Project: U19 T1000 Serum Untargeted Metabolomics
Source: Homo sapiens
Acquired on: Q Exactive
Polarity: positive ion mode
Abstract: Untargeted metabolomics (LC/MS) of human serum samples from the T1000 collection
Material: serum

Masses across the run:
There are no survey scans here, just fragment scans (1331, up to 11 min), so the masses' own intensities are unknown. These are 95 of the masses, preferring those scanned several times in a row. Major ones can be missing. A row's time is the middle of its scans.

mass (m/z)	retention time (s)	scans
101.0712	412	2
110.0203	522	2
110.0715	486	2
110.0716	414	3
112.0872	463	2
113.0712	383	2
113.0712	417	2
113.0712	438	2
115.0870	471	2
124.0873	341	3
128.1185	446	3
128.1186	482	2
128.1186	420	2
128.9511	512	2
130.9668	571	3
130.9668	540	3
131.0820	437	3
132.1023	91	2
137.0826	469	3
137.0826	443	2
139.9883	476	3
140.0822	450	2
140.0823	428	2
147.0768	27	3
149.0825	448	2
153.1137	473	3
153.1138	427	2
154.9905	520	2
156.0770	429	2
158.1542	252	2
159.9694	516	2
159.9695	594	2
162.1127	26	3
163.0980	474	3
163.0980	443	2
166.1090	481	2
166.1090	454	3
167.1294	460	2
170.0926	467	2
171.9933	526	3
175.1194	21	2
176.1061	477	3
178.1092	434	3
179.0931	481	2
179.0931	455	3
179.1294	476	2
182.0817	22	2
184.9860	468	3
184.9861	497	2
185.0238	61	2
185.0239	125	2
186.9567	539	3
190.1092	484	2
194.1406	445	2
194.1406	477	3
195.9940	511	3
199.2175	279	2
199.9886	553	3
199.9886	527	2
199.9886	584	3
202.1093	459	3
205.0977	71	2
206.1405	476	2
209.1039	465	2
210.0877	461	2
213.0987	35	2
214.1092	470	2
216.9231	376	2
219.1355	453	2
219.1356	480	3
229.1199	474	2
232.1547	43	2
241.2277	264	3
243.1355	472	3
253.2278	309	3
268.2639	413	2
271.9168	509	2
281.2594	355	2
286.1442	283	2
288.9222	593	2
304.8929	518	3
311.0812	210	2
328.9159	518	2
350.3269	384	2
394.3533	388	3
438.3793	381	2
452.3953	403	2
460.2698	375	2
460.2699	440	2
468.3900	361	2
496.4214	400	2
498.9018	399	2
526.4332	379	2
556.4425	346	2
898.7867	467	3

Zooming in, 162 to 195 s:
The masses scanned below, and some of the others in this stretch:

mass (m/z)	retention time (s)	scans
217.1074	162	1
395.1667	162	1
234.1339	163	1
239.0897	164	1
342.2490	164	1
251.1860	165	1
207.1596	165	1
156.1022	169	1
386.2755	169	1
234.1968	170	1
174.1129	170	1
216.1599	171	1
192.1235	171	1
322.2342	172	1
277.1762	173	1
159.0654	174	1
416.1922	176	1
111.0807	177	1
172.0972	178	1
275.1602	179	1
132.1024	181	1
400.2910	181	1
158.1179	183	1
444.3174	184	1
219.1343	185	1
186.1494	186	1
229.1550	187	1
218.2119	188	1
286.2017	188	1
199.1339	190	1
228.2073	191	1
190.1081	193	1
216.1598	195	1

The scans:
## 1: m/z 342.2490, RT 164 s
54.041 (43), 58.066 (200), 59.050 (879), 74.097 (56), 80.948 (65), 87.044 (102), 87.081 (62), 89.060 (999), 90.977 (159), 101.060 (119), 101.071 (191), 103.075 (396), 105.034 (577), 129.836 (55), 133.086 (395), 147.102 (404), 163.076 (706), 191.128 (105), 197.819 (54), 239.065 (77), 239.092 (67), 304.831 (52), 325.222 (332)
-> C15H36NO7+; most likely C15H32O7 as [M+NH4]+. No structure assigned. Class: Organooxygen compounds.
Ranked candidates for C15H32O7 [M+NH4]+: CCOCCOCCOCCOCCOCCOCCOC 0.11; COCCOCCCOCCOCCOCCOCCOC (in silico) 0.08; OCCCOCCCOCCCOCCOCCOCCO (in silico) 0.03; other 0.78
Peak assignments: 59.050: C3H7O+; 87.044: C4H7O2+; 87.081: C5H11O+; 89.060: C4H9O2+; 101.060: C5H9O2+; 103.075: C5H11O2+; 105.034: C7H5O+; 133.086: C6H13O3+; 147.102: C7H15O3+; 163.076: C10H11O2+; 325.222: C15H33O7+ (loss of NH3)

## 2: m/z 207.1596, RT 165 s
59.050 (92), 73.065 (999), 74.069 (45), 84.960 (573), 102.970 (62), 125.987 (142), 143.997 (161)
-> C10H23O4+; most likely C10H22O4 as [M+H]+. No structure assigned. Class: Organooxygen compounds.
Ranked candidates for C10H22O4 [M+H]+: COCC(C)OCC(C)OCC(C)O 0.48; 2-[2-(2-methoxypropoxy)propoxy]propan-1-ol, COC(C)COC(C)COC(C)CO 0.11; 2-[1-(1-methoxypropan-2-yloxy)propan-2-yloxy]propan-1-ol, COCC(C)OCC(C)OC(C)CO 0.04; 1-[1-(2-methoxypropoxy)propan-2-yloxy]propan-2-ol, COC(C)COCC(C)OCC(C)O 0.04; other 0.33
Peak assignments: 59.050: C3H7O+; 73.065: C4H9O+

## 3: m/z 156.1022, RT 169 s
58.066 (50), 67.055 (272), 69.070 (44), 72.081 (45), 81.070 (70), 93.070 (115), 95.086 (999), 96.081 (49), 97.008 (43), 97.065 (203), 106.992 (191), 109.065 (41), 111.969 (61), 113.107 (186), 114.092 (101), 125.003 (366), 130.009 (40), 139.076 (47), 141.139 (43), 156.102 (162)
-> The ion is C8H14NO2+. This ion alone may not settle the call.
Peak assignments: 58.066: C3H8N+ (loss of C5H6O2); 67.055: C5H7+ (loss of C3H7NO2); 69.070: C5H9+ (loss of C3H5NO2); 72.081: C4H10N+ (loss of C4H4O2); 81.070: C6H9+ (loss of C2H5NO2); 93.070: C7H9+ (loss of CH5NO2); 95.086: C7H11+ (loss of CH3NO2); 96.081: C6H10N+ (loss of C2H4O2); 97.065: C6H9O+ (loss of C2H5NO); 109.065: C7H9O+ (loss of CH5NO); 114.092: C6H12NO+ (loss of C2H2O); 139.076: C8H11O2+ (loss of NH3); 156.102: C8H14NO2+ (precursor)

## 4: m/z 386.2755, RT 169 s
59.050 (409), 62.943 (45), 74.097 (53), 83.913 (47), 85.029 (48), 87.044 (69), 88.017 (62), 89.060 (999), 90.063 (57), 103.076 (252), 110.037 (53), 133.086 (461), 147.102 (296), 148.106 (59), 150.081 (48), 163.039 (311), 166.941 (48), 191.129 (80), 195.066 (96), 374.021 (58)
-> C17H40NO8+; most likely C17H36O8 as [M+NH4]+. No structure assigned. Class: Organooxygen compounds.
Peak assignments: 59.050: C3H7O+; 85.029: C4H5O2+; 87.044: C4H7O2+; 89.060: C4H9O2+; 103.076: C5H11O2+; 133.086: C6H13O3+; 147.102: C7H15O3+; 191.129: C9H19O4+

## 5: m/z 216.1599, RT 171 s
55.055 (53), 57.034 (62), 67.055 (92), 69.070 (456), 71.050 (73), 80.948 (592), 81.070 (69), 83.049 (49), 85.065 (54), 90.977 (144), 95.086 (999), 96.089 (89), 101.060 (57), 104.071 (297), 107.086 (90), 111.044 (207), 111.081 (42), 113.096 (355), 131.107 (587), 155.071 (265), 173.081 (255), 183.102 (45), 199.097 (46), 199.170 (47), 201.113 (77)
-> The ion is C11H22NO3+.
Peak assignments: 55.055: C4H7+; 57.034: C3H5O+; 67.055: C5H7+; 69.070: C5H9+; 71.050: C4H7O+; 81.070: C6H9+; 83.049: C5H7O+; 85.065: C5H9O+; 95.086: C7H11+; 101.060: C5H9O2+; 104.071: C4H10NO2+; 107.086: C8H11+; 111.044: C6H7O2+; 111.081: C7H11O+; 113.096: C7H13O+; 131.107: C7H15O2+ (loss of C4H7NO)

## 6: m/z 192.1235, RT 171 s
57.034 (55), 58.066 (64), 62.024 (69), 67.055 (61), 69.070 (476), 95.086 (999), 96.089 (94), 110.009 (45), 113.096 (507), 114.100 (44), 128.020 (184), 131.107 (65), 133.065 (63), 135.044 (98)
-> The ion is C8H18NO4+.
Peak assignments: 57.034: C3H5O+; 58.066: C3H8N+; 62.024: CH4NO2+; 67.055: C5H7+; 69.070: C5H9+; 95.086: C7H11+; 113.096: C7H13O+ (loss of CH5NO3); 131.107: C7H15O2+ (loss of CH3NO2)

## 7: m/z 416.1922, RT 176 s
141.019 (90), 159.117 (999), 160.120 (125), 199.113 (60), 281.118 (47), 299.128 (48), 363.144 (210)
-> C19H30NO9+; most likely C19H26O9 as [M+NH4]+. No structure assigned.
Peak assignments: 141.019: C6H5O4+; 159.117: C12H15+; 199.113: C14H15O+; 281.118: C18H17O3+; 299.128: C18H19O4+; 363.144: C19H23O7+ (loss of 2 H2O + NH3)

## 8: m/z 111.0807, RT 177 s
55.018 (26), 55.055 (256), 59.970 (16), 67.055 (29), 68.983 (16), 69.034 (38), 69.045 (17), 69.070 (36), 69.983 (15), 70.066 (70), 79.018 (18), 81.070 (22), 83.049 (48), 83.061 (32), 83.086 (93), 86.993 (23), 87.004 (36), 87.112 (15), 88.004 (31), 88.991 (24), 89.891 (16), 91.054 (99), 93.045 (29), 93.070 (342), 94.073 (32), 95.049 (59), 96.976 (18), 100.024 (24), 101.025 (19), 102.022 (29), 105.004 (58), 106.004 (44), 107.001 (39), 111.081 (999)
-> Mass differences fit H2O to 93.070, CO to 83.086, C2H4 to 83.049, C3H6 to 69.034. Small ions: 95.049 C6H7O+, 93.070 C7H9+, 83.086 C6H11+, 83.061 C4H7N2+, 83.049 C5H7O+, 81.070 C6H9+, 70.066 C4H8N+, 69.070 C5H9+, 69.034 C4H5O+, 67.055 C5H7+, 55.055 C4H7+, 55.018 C3H3O+. Commonly read as 70.066 (proline immonium), though other structures fit. No confident formula. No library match.

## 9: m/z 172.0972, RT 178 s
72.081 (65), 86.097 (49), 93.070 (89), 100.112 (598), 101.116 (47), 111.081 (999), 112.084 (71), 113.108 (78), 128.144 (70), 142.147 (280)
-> C8H14NO3+; most likely C8H13NO3 as [M+H]+. No structure assigned.
Peak assignments: 72.081: C4H10N+; 86.097: C5H12N+ (loss of C3H2O3); 93.070: C7H9+ (loss of CH5NO3); 100.112: C6H14N+ (loss of C2O3); 111.081: C7H11O+ (loss of CH3NO2)

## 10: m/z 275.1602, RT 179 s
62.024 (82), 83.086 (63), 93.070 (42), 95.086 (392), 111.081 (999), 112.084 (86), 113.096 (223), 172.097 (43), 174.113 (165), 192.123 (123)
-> Best ion formula, uncertain: C12H23N2O5+. This ion alone may not settle the call.
Peak assignments: 62.024: CH4NO2+; 83.086: C6H11+; 93.070: C7H9+; 95.086: C7H11+; 111.081: C7H11O+; 113.096: C7H13O+; 172.097: C8H14NO3+; 174.113: C8H16NO3+; 192.123: C8H18NO4+ (loss of C4H5NO)

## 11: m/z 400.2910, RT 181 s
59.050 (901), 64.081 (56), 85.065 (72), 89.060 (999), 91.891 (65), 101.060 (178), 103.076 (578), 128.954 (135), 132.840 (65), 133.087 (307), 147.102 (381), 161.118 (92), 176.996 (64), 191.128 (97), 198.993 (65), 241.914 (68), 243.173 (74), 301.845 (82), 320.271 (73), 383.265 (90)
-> C18H42NO8+; most likely C18H38O8 as [M+NH4]+. No structure assigned. Class: Organooxygen compounds.
Peak assignments: 59.050: C3H7O+; 85.065: C5H9O+; 89.060: C4H9O2+; 101.060: C5H9O2+; 103.076: C5H11O2+; 133.087: C6H13O3+; 147.102: C7H15O3+; 161.118: C8H17O3+; 191.128: C9H19O4+; 383.265: C18H39O8+ (loss of NH3)

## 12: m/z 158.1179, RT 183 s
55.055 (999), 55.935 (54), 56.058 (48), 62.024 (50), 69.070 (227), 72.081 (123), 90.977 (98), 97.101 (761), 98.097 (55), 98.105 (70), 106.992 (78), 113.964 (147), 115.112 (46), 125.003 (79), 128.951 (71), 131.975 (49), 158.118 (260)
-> The ion is C8H16NO2+. Possibly formed in the source.
Peak assignments: 55.055: C4H7+; 62.024: CH4NO2+ (loss of C7H12); 69.070: C5H9+ (loss of C3H7NO2); 72.081: C4H10N+ (loss of C4H6O2); 97.101: C7H13+ (loss of CH3NO2); 98.097: C6H12N+ (loss of C2H4O2); 115.112: C7H15O+ (loss of HNCO); 158.118: C8H16NO2+ (precursor)

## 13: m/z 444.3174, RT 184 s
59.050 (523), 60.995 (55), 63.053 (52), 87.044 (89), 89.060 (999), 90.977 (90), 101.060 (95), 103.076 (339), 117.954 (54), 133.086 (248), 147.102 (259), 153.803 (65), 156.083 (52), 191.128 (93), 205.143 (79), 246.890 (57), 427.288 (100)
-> C20H46NO9+; most likely C20H42O9 as [M+NH4]+. No structure assigned. Class: Organooxygen compounds.
Peak assignments: 59.050: C3H7O+; 87.044: C4H7O2+; 89.060: C4H9O2+; 101.060: C5H9O2+; 103.076: C5H11O2+; 133.086: C6H13O3+; 147.102: C7H15O3+; 191.128: C9H19O4+; 205.143: C10H21O4+

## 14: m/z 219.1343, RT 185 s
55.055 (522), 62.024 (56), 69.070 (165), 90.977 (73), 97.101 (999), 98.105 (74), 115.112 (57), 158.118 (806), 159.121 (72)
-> Putatively Meprobamate (C9H18N2O4, [M+H]+): CCCC(C)(COC(N)=O)COC(N)=O. Class: Organic acids and derivatives / Carboxylic acids and derivatives.
Peak assignments: 55.055: C4H7+; 62.024: CH4NO2+; 69.070: C5H9+; 97.101: C7H13+; 115.112: C7H15O+; 158.118: C8H16NO2+ (loss of CH3NO2)

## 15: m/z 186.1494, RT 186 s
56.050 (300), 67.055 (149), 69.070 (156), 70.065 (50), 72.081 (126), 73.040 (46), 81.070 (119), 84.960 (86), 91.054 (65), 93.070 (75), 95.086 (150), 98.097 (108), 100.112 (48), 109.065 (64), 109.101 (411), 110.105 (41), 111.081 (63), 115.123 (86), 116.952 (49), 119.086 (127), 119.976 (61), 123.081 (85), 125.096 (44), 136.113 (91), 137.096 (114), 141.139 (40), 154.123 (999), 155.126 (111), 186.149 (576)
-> C10H20NO2+; most likely C10H19NO2 as [M+H]+. No structure assigned.
Peak assignments: 56.050: C3H6N+; 67.055: C5H7+; 69.070: C5H9+; 70.065: C4H8N+; 72.081: C4H10N+; 81.070: C6H9+; 91.054: C7H7+; 93.070: C7H9+; 95.086: C7H11+ (loss of C3H9NO2); 98.097: C6H12N+ (loss of C4H8O2); 100.112: C6H14N+ (loss of C4H6O2); 109.065: C7H9O+; 109.101: C8H13+ (loss of C2H7NO2); 111.081: C7H11O+ (loss of C3H9NO); 119.086: C9H11+; 123.081: C8H11O+; 125.096: C8H13O+ (loss of C2H7NO); 136.113: C9H14N+; 137.096: C9H13O+; 154.123: C9H16NO+ (loss of CH4O); 186.149: C10H20NO2+ (precursor)

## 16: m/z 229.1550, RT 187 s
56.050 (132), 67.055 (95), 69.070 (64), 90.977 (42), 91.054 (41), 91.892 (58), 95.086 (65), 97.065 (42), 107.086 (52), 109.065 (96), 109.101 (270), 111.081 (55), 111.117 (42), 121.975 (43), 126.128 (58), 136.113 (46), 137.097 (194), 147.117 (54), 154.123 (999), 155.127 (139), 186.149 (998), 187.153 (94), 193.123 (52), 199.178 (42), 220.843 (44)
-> The ion is C11H21N2O3+.
Ranked candidates for C11H20N2O3 [M+H]+: Desthiobiotin methyl ester, COC(=O)CCCCCC1NC(=O)NC1C 0.30; other 0.70
Peak assignments: 56.050: C3H6N+; 67.055: C5H7+; 69.070: C5H9+; 91.054: C7H7+; 95.086: C7H11+; 97.065: C6H9O+; 107.086: C8H11+; 109.065: C7H9O+; 109.101: C8H13+; 111.081: C7H11O+; 111.117: C8H15+; 126.128: C8H16N+; 136.113: C9H14N+ (loss of C2H7NO3); 137.097: C9H13O+ (loss of C2H8N2O2); 154.123: C9H16NO+ (loss of C2H5NO2); 186.149: C10H20NO2+ (loss of HNCO)

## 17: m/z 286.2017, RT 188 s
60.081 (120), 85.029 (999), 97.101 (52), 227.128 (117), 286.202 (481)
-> The ion is C15H28NO4+. Class: Fatty Acyls.
Peak assignments: 60.081: C3H10N+; 85.029: C4H5O2+; 97.101: C7H13+; 227.128: C12H19O4+ (loss of C3H9N); 286.202: C15H28NO4+ (precursor)

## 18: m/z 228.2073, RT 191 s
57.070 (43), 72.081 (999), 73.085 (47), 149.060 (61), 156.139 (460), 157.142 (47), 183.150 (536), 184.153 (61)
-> The ion is C12H26N3O+.
Peak assignments: 57.070: C4H9+; 72.081: C4H10N+; 156.139: C9H18NO+ (loss of C3H8N2); 183.150: C10H19N2O+ (loss of C2H7N)

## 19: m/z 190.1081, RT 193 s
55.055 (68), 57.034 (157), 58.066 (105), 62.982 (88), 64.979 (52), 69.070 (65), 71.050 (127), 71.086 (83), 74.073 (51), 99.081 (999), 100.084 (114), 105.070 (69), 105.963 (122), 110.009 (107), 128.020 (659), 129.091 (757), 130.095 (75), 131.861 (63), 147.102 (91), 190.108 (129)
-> Mass differences fit C5H8O4 to 58.066. Small ions: 147.102 C7H15O3+, 129.091 C7H13O2+, 99.081 C6H11O+, 71.086 C5H11+, 71.050 C4H7O+, 69.070 C5H9+, 58.066 C3H8N+, 57.034 C3H5O+, 55.055 C4H7+. No confident formula. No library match.

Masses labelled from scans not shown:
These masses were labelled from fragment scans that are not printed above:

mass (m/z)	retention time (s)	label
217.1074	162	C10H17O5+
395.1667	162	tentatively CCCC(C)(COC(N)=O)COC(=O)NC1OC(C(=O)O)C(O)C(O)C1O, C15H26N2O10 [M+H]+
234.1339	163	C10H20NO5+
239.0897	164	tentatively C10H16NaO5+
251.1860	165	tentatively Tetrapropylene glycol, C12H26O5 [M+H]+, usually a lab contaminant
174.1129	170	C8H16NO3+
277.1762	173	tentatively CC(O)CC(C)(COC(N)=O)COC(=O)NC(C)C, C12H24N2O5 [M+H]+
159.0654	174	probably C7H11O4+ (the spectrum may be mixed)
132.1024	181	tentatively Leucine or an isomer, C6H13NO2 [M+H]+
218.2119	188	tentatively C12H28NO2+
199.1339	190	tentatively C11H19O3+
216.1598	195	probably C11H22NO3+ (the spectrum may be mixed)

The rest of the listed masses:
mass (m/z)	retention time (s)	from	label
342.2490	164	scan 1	probably C15H32O7 [M+NH4]+
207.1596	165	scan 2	probably C10H22O4 [M+H]+
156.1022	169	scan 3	probably C8H14NO2+
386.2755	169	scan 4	probably C17H36O8 [M+NH4]+
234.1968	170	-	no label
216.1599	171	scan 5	C11H22NO3+
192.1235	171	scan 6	C8H18NO4+
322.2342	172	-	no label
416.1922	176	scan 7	probably C19H26O9 [M+NH4]+
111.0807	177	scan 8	no label
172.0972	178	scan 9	probably C8H13NO3 [M+H]+
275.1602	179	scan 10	tentatively C12H23N2O5+
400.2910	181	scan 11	probably C18H38O8 [M+NH4]+
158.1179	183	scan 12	C8H16NO2+
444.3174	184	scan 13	probably C20H42O9 [M+NH4]+
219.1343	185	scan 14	putatively Meprobamate, C9H18N2O4 [M+H]+
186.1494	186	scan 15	probably C10H19NO2 [M+H]+
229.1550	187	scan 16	C11H21N2O3+
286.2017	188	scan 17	C15H28NO4+
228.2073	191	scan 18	C12H26N3O+
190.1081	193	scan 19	no label